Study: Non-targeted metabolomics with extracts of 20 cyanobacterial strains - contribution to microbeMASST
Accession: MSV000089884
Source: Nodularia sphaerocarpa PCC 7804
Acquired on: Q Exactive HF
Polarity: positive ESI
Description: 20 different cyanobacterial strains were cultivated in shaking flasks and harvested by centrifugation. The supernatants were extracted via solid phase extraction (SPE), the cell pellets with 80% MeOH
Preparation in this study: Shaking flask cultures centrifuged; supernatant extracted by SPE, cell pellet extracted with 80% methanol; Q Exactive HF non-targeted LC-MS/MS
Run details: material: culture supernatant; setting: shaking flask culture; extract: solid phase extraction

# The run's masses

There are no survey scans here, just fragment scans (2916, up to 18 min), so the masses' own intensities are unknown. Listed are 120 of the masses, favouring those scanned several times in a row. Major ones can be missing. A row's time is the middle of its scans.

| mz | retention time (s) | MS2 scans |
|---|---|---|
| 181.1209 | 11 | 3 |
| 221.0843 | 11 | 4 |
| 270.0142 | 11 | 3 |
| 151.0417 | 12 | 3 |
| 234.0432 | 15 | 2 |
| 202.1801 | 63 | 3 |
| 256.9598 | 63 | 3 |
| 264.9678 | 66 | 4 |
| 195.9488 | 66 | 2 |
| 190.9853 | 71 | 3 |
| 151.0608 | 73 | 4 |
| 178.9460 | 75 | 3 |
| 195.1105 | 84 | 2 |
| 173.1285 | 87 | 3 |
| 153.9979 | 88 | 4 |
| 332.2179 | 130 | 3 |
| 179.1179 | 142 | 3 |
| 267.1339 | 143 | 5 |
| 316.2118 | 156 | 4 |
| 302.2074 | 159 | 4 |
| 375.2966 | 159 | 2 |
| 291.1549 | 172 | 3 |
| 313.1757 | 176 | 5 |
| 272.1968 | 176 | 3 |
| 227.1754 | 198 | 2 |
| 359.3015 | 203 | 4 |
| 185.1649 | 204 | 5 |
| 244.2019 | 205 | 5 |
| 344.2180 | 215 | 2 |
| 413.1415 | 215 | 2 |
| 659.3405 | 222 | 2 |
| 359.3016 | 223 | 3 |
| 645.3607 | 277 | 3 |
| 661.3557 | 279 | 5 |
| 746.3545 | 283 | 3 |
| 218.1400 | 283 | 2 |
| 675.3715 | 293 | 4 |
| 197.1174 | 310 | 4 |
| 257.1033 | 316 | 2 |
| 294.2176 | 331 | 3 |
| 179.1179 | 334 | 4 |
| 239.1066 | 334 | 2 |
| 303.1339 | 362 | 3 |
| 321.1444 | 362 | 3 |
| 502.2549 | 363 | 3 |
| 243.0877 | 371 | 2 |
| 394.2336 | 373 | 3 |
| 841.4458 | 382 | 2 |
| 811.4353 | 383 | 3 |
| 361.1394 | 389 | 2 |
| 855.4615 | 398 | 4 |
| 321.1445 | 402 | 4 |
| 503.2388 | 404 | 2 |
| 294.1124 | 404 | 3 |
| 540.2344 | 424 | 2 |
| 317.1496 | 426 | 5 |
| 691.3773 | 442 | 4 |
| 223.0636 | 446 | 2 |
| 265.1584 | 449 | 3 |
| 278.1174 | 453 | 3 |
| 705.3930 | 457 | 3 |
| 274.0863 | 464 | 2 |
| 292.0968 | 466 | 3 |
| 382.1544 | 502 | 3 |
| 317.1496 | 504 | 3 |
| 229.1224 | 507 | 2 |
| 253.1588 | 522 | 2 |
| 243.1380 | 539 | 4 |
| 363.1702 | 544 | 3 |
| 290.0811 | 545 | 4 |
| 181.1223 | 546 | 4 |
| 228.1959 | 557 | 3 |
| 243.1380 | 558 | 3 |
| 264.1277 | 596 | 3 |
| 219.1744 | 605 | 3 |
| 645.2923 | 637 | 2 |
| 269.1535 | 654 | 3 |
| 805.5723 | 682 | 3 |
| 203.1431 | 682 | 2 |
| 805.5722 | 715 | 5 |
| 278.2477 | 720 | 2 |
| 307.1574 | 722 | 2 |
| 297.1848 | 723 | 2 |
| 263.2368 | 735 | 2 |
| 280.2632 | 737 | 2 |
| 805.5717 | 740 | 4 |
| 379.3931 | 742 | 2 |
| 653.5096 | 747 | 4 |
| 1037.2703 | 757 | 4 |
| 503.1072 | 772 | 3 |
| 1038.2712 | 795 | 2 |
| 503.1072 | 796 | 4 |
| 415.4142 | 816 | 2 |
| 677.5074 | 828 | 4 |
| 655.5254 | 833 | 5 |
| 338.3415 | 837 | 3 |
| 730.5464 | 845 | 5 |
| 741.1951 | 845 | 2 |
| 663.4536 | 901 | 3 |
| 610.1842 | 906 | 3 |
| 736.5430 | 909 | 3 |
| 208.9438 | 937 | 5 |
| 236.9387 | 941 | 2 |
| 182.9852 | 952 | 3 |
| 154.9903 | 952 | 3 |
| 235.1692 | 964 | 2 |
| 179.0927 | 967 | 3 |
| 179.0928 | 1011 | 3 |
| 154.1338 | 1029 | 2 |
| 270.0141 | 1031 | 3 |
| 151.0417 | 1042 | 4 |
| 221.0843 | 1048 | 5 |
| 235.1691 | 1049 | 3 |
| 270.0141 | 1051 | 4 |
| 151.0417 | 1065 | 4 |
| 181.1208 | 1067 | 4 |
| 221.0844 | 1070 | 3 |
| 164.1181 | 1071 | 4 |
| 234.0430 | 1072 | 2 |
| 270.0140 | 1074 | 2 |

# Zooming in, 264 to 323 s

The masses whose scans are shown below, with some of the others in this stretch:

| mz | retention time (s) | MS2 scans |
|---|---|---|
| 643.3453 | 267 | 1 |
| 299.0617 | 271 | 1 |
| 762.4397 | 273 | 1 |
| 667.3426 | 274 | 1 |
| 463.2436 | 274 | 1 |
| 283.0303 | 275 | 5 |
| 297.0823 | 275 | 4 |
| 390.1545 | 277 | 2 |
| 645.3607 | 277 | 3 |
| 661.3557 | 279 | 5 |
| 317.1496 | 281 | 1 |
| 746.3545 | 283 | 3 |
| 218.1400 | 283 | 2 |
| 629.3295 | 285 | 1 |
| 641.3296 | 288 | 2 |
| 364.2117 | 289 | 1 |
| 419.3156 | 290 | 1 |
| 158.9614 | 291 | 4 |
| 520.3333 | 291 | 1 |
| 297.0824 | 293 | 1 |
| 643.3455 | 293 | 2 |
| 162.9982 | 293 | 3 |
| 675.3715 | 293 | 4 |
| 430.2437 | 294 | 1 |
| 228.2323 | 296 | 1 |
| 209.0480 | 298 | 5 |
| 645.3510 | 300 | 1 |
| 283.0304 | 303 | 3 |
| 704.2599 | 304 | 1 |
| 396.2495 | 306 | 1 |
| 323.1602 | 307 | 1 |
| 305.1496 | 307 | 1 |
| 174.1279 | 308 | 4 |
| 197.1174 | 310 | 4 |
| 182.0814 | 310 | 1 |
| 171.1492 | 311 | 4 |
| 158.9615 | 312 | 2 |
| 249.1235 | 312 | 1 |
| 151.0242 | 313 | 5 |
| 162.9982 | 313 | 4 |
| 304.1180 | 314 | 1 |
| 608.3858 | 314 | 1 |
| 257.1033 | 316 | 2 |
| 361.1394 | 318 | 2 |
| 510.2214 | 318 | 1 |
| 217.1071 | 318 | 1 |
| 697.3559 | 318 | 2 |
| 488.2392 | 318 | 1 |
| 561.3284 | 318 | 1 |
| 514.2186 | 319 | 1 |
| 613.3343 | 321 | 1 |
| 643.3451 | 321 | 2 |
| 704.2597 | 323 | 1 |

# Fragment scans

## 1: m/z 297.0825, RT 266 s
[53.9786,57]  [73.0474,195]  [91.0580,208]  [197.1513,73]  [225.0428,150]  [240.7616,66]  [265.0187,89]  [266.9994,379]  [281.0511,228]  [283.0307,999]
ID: Reads as iron adduct ion (FeC10H25O4S+). Confidence 0.68.

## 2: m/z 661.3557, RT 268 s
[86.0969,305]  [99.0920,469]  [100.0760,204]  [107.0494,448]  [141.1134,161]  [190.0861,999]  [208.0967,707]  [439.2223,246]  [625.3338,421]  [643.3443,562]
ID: Likely formula C32H48N6O9 ([M+H]+, ion C32H49N6O9+). Confidence 0.78.
Assigned peaks: m/z 86.0969 C5H12N+; m/z 99.0920 C5H11N2+; m/z 100.0760 C5H10NO+; m/z 107.0494 C7H7O+; m/z 141.1134 C6H13N4+; m/z 190.0861 C11H12NO2+; m/z 208.0967 C11H14NO3+; m/z 625.3338 C32H45N6O7+ loss of 2 H2O; m/z 643.3443 C32H47N6O8+ loss of H2O

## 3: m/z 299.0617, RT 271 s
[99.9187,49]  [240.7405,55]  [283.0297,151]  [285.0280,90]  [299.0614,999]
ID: Tentative composition C12H16N2O3PS+.

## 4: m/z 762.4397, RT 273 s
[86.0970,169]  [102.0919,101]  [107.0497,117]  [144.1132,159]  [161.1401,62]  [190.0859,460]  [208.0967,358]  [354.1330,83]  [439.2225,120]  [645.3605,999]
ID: By mass alone: 161.1401 C6H17N4O+, 144.1132 C6H14N3O+, 107.0497 C7H7O+, 102.0919 C5H12NO+, 86.0970 C5H12N+. Often a marker: 86.0970 (leucine or isoleucine immonium); isomers are possible.

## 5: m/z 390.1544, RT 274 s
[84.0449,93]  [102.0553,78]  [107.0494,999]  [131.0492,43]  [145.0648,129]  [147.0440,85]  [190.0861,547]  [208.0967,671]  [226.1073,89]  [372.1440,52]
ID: Likely formula C20H23NO7 ([M+H]+, ion C20H24NO7+). Confidence 0.94.
Assigned peaks: m/z 84.0449 C4H6NO+; m/z 102.0553 C4H8NO2+; m/z 107.0494 C7H7O+; m/z 131.0492 C9H7O+; m/z 145.0648 C10H9O+; m/z 147.0440 C9H7O2+; m/z 190.0861 C11H12NO2+; m/z 208.0967 C11H14NO3+; m/z 226.1073 C11H16NO4+; m/z 372.1440 C20H22NO6+ loss of H2O

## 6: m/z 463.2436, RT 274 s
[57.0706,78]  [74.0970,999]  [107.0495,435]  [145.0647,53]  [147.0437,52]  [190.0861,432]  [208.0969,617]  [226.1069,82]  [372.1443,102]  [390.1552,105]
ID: By mass alone: 145.0647 C10H9O+, 107.0495 C7H7O+, 74.0970 C4H12N+.

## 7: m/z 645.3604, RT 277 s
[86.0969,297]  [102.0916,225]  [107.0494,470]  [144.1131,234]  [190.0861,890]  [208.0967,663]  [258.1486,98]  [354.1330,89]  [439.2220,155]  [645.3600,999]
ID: Candidate ion formulas, none certain: C32H49N6O8+, score 0.13. By mass alone: 144.1131 C6H14N3O+, 107.0494 C7H7O+, 102.0916 C5H12NO+, 86.0969 C5H12N+. Often a marker: 86.0969 (leucine or isoleucine immonium); isomers are possible.

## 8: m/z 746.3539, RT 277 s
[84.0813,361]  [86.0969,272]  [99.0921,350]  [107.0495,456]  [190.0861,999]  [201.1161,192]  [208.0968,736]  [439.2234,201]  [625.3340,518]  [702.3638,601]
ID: By mass alone: 107.0495 C7H7O+, 99.0921 C5H11N2+, 86.0969 C5H12N+, 84.0813 C5H10N+. Often a marker: 86.0969 (leucine or isoleucine immonium), 84.0813 (lysine or pipecolate immonium); isomers are possible.

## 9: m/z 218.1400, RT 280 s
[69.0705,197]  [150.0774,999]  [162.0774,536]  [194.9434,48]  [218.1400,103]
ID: Likely formula C11H15N5 ([M+H]+, ion C11H16N5+). Confidence 0.99.
Candidates for C11H15N5 [M+H]+, with the chance of each: 9-methyl-N-(3-methylbut-2-enyl)purin-6-amine, CC(C)=CCNc1ncnc2c1ncn2C, p=38%; CC(C)=CCNc1ncnc2c1cnn2C, p=17%; N-methyl-N-(3-methylbut-2-enyl)-7H-purin-6-amine, CC(C)=CCN(C)c1ncnc2nc[nH]c12, p=4%; 7-methyl-N-(3-methylbut-2-enyl)purin-6-amine, CC(C)=CCNc1ncnc2ncn(C)c12, p=3%; not listed, p=38%
Assigned peaks: m/z 69.0705 C5H9+; m/z 150.0774 C6H8N5+ loss of C5H8; m/z 162.0774 C7H8N5+ loss of C4H8; m/z 218.1400 C11H16N5+ (precursor)

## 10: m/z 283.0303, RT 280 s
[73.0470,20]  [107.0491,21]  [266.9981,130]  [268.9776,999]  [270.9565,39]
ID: Reads as inorganic or metal-containing ion. Confidence 0.80.

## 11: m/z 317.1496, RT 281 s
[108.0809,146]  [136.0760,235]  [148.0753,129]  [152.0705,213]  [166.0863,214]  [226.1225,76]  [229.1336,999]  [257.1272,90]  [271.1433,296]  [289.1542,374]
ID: Likely formula C17H20N2O4 ([M+H]+, ion C17H21N2O4+). Confidence 0.85.
Assigned peaks: m/z 108.0809 C7H10N+; m/z 136.0760 C8H10NO+; m/z 148.0753 C9H10NO+; m/z 152.0705 C8H10NO2+; m/z 166.0863 C9H12NO2+; m/z 226.1225 C15H16NO+ loss of C2H5NO3; m/z 229.1336 C14H17N2O+ loss of C3H4O3

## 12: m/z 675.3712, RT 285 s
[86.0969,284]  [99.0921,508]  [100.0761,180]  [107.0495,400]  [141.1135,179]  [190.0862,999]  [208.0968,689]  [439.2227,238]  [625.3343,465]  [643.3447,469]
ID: By mass alone: 141.1135 C6H13N4+, 107.0495 C7H7O+, 100.0761 C5H10NO+, 99.0921 C5H11N2+, 86.0969 C5H12N+. Often a marker: 86.0969 (leucine or isoleucine immonium); isomers are possible.

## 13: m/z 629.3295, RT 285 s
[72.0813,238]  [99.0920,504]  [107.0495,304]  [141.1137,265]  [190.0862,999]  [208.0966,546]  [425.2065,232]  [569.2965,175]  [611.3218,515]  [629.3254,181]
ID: Candidate ion formulas, none certain: C31H45N6O8+, score 0.33. By mass alone: 141.1137 C6H13N4+, 107.0495 C7H7O+, 99.0920 C5H11N2+, 72.0813 C4H10N+.

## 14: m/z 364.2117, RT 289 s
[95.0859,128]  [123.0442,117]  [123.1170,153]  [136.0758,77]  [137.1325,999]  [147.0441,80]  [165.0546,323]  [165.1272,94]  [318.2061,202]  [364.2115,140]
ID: Ion formula C20H30NO5+; adduct and structure open. Confidence 0.98. Likely class: Carboxylic acids and derivatives.
Assigned peaks: m/z 95.0859 C7H11+; m/z 123.0442 C7H7O2+; m/z 123.1170 C9H15+; m/z 136.0758 C8H10NO+; m/z 137.1325 C10H17+; m/z 147.0441 C9H7O2+; m/z 165.0546 C9H9O3+; m/z 165.1272 C11H17O+; m/z 318.2061 C19H28NO3+ loss of CH2O2; m/z 364.2115 C20H30NO5+ (precursor)

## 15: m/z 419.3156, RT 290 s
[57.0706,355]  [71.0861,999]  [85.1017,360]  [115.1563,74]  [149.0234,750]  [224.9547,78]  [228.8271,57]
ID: Candidate ion formulas, none certain: C26H43O4+, score 0.79. If right, neutral C26H42O4, [M+H]+. Assuming C26H43O4+: fragments: 149.0234 C8H5O3+, 85.1017 C6H13+, 71.0861 C5H11+, 57.0706 C4H9+.

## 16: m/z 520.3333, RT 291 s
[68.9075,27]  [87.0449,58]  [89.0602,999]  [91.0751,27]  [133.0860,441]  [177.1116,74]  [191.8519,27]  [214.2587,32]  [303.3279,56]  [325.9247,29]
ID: Best structure, with high confidence: undecaethylene glycol, OCCOCCOCCOCCOCCOCCOCCOCCOCCOCCOCCO (C22H46O12, [M+NH4]+). Confidence 0.94. Likely class: Organooxygen compounds.
Candidates for C22H46O12 [M+NH4]+, with the chance of each: undecaethylene glycol, OCCOCCOCCOCCOCCOCCOCCOCCOCCOCCOCCO, p=94%; not listed, p=6%
Assigned peaks: m/z 87.0449 C4H7O2+; m/z 89.0602 C4H9O2+ (*CCOCCO); m/z 133.0860 C6H13O3+ (*CCOCCOCCO); m/z 177.1116 C8H17O4+ (*CCOCCOCCOCCO)

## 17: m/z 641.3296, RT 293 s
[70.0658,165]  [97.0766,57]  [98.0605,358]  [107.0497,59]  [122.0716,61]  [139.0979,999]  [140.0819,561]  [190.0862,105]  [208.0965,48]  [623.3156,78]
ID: Candidate ion formulas, none certain: C32H45N6O8+, score 0.22. By mass alone: 140.0819 C6H10N3O+, 139.0979 C6H11N4+, 122.0716 C6H8N3+, 107.0497 C7H7O+, 98.0605 C5H8NO+, 97.0766 C5H9N2+, 70.0658 C4H8N+. Often a marker: 70.0658 (proline immonium); isomers are possible.

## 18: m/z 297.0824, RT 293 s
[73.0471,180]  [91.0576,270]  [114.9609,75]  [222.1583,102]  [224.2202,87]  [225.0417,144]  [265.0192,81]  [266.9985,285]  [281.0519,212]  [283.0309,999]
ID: Reads as iron adduct ion (FeC10H25O4S+). Confidence 0.68.

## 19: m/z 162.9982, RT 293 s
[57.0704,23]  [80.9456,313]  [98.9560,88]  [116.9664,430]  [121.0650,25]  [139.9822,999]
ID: Reads as inorganic or metal-containing ion. Confidence 0.80.

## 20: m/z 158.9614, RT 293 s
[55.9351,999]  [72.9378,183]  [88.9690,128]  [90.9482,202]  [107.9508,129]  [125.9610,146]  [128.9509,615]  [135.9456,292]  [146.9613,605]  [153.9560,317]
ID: Reads as salt cluster ion. Confidence 0.80.

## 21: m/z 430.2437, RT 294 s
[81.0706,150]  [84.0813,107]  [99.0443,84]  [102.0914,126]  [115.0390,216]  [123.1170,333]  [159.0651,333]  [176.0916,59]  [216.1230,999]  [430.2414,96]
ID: [M+H]+ of C21H35NO8, probably COC(=O)CCC(=O)OCCN1C(C)(C)CC(OC(=O)CCC(=O)OC)CC1(C)C. Confidence 0.77. Likely class: Carboxylic acids and derivatives.
Candidates for C21H35NO8 [M+H]+, with the chance of each: COC(=O)CCC(=O)OCCN1C(C)(C)CC(OC(=O)CCC(=O)OC)CC1(C)C, p=77%; not listed, p=23%
Assigned peaks: m/z 81.0706 C6H9+; m/z 84.0813 C5H10N+ tetrahydropyridinium (piperidine type); m/z 99.0443 C5H7O2+; m/z 102.0914 C5H12NO+; m/z 115.0390 C5H7O3+ (*C(=O)CCC(=O)OC); m/z 123.1170 C9H15+; m/z 159.0651 C7H11O4+ (*CCOC(=O)CCC(=O)OC); m/z 176.0916 C7H14NO4+; m/z 216.1230 C10H18NO4+; m/z 430.2414 C21H36NO8+ (precursor)

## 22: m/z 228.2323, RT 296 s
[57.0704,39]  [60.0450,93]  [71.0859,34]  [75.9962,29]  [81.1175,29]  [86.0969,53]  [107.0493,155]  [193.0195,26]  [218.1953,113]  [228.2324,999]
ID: Likely formula C14H29NO ([M+H]+, ion C14H30NO+).

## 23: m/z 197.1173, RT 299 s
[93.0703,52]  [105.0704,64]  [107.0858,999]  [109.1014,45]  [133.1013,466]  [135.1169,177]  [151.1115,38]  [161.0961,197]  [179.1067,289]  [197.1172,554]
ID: C11H16O3, seen as [M+H]+. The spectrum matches Loliolide, CC1(C)CC(O)CC2(C)OC(=O)C=C12 (MSI level 2). Compound class: Organoheterocyclic compounds / Benzofurans.
Assigned peaks: m/z 93.0703 C7H9+; m/z 105.0704 C8H9+ loss of C3H8O3; m/z 107.0858 C8H11+ loss of C3H6O3; m/z 109.1014 C8H13+ loss of C3H4O3; m/z 133.1013 C10H13+ loss of CH2O2 + H2O; m/z 135.1169 C10H15+ loss of CH2O3; m/z 151.1115 C10H15O+ loss of CH2O2; m/z 161.0961 C11H13O+ loss of 2 H2O; m/z 179.1067 C11H15O2+ loss of H2O; m/z 197.1172 C11H17O3+ (precursor)

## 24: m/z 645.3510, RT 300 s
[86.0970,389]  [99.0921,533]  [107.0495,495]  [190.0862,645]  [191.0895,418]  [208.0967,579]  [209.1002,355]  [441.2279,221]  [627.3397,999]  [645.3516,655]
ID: Tentative composition C32H47N6O8+. What was isolated is the M+2 isotope of that ion. Confidence 0.68.

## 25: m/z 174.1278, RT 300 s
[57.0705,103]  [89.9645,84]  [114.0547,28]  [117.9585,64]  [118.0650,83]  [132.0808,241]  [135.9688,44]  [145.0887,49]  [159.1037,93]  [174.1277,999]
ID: [M+H]+ of C12H15N; best candidate, uncertain: 2,2,4-Trimethyl-1,2-dihydroquinoline, CC1=CC(C)(C)Nc2ccccc21. Confidence 0.60.
Candidates for C12H15N [M+H]+, with the chance of each: 2,2,4-Trimethyl-1,2-dihydroquinoline, CC1=CC(C)(C)Nc2ccccc21, p=60%; 3-tert-butyl-1H-indole, CC(C)(C)c1c[nH]c2ccccc12, p=6%; 2-tert-butyl-3H-indole, CC(C)(C)C1=Nc2ccccc2C1, p=4%; not listed, p=30%
Assigned peaks: m/z 57.0705 C4H9+; m/z 118.0650 C8H8N+ loss of C4H8; m/z 132.0808 C9H10N+ loss of C3H6; m/z 145.0887 C10H11N+•; m/z 159.1037 C11H13N+•; m/z 174.1277 C12H16N+ (precursor)

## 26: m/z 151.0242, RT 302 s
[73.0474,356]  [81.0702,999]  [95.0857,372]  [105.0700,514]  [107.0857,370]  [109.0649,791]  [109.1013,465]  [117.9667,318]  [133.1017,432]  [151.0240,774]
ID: Unassigned.

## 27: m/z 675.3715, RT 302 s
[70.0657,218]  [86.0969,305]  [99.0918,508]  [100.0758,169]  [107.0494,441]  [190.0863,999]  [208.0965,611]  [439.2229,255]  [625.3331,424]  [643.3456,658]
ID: Mass differences fit CH4O to 643.3456. By mass alone: 107.0494 C7H7O+, 100.0758 C5H10NO+, 99.0918 C5H11N2+, 86.0969 C5H12N+, 70.0657 C4H8N+. Often a marker: 86.0969 (leucine or isoleucine immonium), 70.0657 (proline immonium); isomers are possible.

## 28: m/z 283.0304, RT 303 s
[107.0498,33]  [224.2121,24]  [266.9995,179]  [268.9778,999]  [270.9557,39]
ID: Reads as inorganic or metal-containing ion. Confidence 0.80.

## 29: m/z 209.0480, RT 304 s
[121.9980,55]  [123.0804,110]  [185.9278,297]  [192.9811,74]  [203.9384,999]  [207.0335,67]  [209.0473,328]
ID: Reads as inorganic or metal-containing ion. Confidence 0.80.

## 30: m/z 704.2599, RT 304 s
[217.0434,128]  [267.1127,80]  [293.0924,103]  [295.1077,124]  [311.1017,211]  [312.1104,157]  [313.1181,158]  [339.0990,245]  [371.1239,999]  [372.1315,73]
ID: Candidate ion formulas, none certain: C36H42F3NO8P+, score 0.84. If right, neutral C36H41F3NO8P, [M+H]+.

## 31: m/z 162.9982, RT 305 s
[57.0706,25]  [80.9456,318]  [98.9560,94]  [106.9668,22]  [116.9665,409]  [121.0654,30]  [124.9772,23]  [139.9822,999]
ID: Reads as inorganic or metal-containing ion. Confidence 0.80.

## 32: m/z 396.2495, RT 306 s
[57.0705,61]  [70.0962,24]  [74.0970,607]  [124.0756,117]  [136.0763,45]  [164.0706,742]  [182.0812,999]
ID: Tentative composition C20H34N3O5+. Another ion of the same compound would help confirm this. Confidence 0.66.
Assigned peaks: m/z 57.0705 C4H9+; m/z 74.0970 C4H12N+; m/z 124.0756 C7H10NO+; m/z 136.0763 C8H10NO+; m/z 164.0706 C9H10NO2+; m/z 182.0812 C9H12NO3+

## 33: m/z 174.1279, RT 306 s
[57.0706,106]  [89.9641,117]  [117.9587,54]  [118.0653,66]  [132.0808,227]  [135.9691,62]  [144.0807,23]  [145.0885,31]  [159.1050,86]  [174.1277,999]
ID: [M+H]+ of C12H15N; best candidate, uncertain: 2,2,4-Trimethyl-1,2-dihydroquinoline, CC1=CC(C)(C)Nc2ccccc21. Confidence 0.60.
Candidates for C12H15N [M+H]+, with the chance of each: 2,2,4-Trimethyl-1,2-dihydroquinoline, CC1=CC(C)(C)Nc2ccccc21, p=60%; 3-tert-butyl-1H-indole, CC(C)(C)c1c[nH]c2ccccc12, p=6%; 2-tert-butyl-3H-indole, CC(C)(C)C1=Nc2ccccc2C1, p=4%; not listed, p=30%
Assigned peaks: m/z 57.0706 C4H9+; m/z 118.0653 C8H8N+ loss of C4H8; m/z 132.0808 C9H10N+ loss of C3H6; m/z 144.0807 C10H10N+ loss of C2H6; m/z 145.0885 C10H11N+•; m/z 159.1050 C11H13N+•; m/z 174.1277 C12H16N+ (precursor)

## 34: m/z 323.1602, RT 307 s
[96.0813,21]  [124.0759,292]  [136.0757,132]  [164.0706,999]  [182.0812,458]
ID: Tentative composition C16H23N2O5+. Confidence 0.51.
Assigned peaks: m/z 124.0759 C7H10NO+; m/z 136.0757 C8H10NO+; m/z 164.0706 C9H10NO2+; m/z 182.0812 C9H12NO3+

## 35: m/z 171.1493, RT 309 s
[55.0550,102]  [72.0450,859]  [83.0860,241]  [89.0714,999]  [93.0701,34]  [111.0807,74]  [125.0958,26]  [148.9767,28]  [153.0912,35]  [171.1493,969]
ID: Likely formula C9H18N2O ([M+H]+, ion C9H19N2O+). Confidence 0.89.
Candidates for C9H18N2O [M+H]+, with the chance of each: 3-Cyclohexyl-1,1-dimethylurea, CN(C)C(=O)NC1CCCCC1, p=28%; not listed, p=72%
Assigned peaks: m/z 55.0550 C4H7+; m/z 72.0450 C3H6NO+ loss of C6H13N; m/z 83.0860 C6H11+ loss of C3H8N2O; m/z 89.0714 C3H9N2O+ loss of C6H10; m/z 111.0807 C7H11O+ loss of C2H8N2; m/z 171.1493 C9H19N2O+ (precursor)

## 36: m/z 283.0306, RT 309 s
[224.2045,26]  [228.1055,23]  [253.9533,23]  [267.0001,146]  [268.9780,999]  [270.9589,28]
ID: Reads as inorganic or metal-containing ion. Confidence 0.80.

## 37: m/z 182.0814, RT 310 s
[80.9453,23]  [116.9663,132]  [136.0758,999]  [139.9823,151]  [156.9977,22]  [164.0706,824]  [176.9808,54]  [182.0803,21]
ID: Likely formula C9H11NO3 ([M+H]+, ion C9H12NO3+). Confidence 0.70.
Assigned peaks: m/z 136.0758 C8H10NO+ loss of CH2O2; m/z 164.0706 C9H10NO2+ loss of H2O; m/z 182.0803 C9H12NO3+ (precursor)

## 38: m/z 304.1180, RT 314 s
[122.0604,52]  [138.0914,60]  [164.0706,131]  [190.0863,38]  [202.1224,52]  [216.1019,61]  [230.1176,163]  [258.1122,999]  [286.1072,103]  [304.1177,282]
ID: Likely formula C16H17NO5 ([M+H]+, ion C16H18NO5+). Confidence 0.71.
Assigned peaks: m/z 122.0604 C7H8NO+; m/z 138.0914 C8H12NO+; m/z 164.0706 C9H10NO2+; m/z 202.1224 C13H16NO+; m/z 216.1019 C13H14NO2+ loss of C3H4O3; m/z 230.1176 C14H16NO2+ loss of C2H2O3; m/z 258.1122 C15H16NO3+ loss of CH2O2; m/z 286.1072 C16H16NO4+ loss of H2O; m/z 304.1177 C16H18NO5+ (precursor)

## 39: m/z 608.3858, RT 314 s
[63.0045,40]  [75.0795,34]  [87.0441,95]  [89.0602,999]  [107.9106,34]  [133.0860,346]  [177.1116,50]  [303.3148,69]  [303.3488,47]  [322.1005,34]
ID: Best structure, with high confidence: HO-PEG13-OH, OCCOCCOCCOCCOCCOCCOCCOCCOCCOCCOCCOCCOCCO (C26H54O14, [M+NH4]+). Confidence 0.95. Likely class: Organooxygen compounds.
Candidates for C26H54O14 [M+NH4]+, with the chance of each: HO-PEG13-OH, OCCOCCOCCOCCOCCOCCOCCOCCOCCOCCOCCOCCOCCO, p=95%; not listed, p=5%
Assigned peaks: m/z 87.0441 C4H7O2+; m/z 89.0602 C4H9O2+ (*CCOCCO); m/z 133.0860 C6H13O3+ (*CCOCCOCCO); m/z 177.1116 C8H17O4+ (*CCOCCOCCOCCO)

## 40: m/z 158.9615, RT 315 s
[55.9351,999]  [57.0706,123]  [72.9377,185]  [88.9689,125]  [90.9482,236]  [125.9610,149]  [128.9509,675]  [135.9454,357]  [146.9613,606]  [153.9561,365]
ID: Reads as salt cluster ion. Confidence 0.80.

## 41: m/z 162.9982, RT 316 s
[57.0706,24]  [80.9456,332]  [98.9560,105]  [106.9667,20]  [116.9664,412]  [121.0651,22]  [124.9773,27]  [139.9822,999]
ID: Reads as inorganic or metal-containing ion. Confidence 0.80.

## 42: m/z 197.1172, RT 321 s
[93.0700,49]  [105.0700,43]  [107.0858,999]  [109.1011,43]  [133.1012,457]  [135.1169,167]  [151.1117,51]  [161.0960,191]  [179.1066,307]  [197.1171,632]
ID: [M+H]+, C11H16O3, C1(O)CC(C)(C)C2=CC(=O)OC2(C)C1, Loliolide [level 2] Stereochemistry is not determined. Compound class: Organoheterocyclic compounds > Benzofurans.
Assigned peaks: m/z 93.0700 C7H9+; m/z 105.0700 C8H9+ loss of C3H8O3; m/z 107.0858 C8H11+ loss of C3H6O3; m/z 109.1011 C8H13+ loss of C3H4O3; m/z 133.1012 C10H13+ loss of CH2O2 + H2O; m/z 135.1169 C10H15+ loss of CH2O3; m/z 151.1117 C10H15O+ loss of CH2O2; m/z 161.0960 C11H13O+ loss of 2 H2O; m/z 179.1066 C11H15O2+ loss of H2O; m/z 197.1171 C11H17O3+ (precursor)

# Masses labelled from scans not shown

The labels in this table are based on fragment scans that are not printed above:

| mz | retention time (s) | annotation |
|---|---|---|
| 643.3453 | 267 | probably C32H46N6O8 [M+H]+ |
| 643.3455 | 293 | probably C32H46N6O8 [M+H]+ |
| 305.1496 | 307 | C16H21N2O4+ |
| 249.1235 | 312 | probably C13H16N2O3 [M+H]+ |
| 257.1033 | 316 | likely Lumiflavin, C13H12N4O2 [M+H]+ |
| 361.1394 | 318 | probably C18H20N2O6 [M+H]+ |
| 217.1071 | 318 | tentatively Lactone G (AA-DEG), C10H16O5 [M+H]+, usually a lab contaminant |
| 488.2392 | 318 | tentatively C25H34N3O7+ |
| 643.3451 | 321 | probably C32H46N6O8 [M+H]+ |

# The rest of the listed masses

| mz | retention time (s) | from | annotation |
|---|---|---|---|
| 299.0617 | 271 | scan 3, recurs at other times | tentatively C12H16N2O3PS+ (perhaps background, or a peak's tail) |
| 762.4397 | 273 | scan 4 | not assigned |
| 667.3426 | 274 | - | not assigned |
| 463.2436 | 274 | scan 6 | not assigned |
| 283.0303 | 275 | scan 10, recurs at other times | probably an inorganic or metal-containing ion (perhaps background, or a peak's tail) |
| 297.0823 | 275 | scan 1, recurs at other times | probably an iron adduct ion (perhaps background, or a peak's tail) |
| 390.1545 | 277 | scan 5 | probably C20H23NO7 [M+H]+ |
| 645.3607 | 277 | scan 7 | not assigned |
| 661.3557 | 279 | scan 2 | probably C32H48N6O9 [M+H]+ |
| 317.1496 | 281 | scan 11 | probably C17H20N2O4 [M+H]+ |
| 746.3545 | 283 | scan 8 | not assigned |
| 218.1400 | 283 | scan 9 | probably C11H15N5 [M+H]+ |
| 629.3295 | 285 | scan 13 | not assigned |
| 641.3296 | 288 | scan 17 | not assigned |
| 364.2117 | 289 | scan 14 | C20H30NO5+ |
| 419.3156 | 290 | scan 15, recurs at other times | not assigned (perhaps background, or a peak's tail) |
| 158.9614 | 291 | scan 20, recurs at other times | probably a salt cluster ion (perhaps background, or a peak's tail) |
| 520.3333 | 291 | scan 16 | undecaethylene glycol, C22H46O12 [M+NH4]+, usually a lab contaminant |
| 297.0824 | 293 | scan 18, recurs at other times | probably an iron adduct ion (perhaps background, or a peak's tail) |
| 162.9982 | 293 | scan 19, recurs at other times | probably an inorganic or metal-containing ion (perhaps background, or a peak's tail) |
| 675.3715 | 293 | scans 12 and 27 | not assigned |
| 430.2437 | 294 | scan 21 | likely COC(=O)CCC(=O)OCCN1C(C)(C)CC(OC(=O)CCC(=O)OC)CC1(C)C, C21H35NO8 [M+H]+, usually a lab contaminant |
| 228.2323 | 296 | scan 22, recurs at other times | probably C14H29NO [M+H]+ (perhaps background, or a peak's tail) |
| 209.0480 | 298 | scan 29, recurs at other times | probably an inorganic or metal-containing ion (perhaps background, or a peak's tail) |
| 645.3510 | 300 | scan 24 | perhaps an isotope peak of C32H47N6O8+ |
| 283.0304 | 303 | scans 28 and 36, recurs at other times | probably an inorganic or metal-containing ion (perhaps background, or a peak's tail) |
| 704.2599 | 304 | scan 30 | not assigned |
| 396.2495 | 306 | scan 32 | tentatively C20H34N3O5+ |
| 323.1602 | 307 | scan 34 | tentatively C16H23N2O5+ |
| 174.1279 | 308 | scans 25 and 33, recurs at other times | tentatively 2,2,4-Trimethyl-1,2-dihydroquinoline, C12H15N [M+H]+, usually a lab contaminant (perhaps background, or a peak's tail) |
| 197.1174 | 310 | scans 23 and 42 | putatively Loliolide, C11H16O3 [M+H]+ |
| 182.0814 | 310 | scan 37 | probably C9H11NO3 [M+H]+ |
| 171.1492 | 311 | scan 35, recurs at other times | probably C9H18N2O [M+H]+ (perhaps background, or a peak's tail) |
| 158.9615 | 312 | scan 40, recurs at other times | probably a salt cluster ion (perhaps background, or a peak's tail) |
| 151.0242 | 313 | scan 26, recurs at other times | not assigned (perhaps background, or a peak's tail) |
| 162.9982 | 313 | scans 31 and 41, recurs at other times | probably an inorganic or metal-containing ion (perhaps background, or a peak's tail) |
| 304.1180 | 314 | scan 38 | probably C16H17NO5 [M+H]+ |
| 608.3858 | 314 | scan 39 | HO-PEG13-OH, C26H54O14 [M+NH4]+, usually a lab contaminant |
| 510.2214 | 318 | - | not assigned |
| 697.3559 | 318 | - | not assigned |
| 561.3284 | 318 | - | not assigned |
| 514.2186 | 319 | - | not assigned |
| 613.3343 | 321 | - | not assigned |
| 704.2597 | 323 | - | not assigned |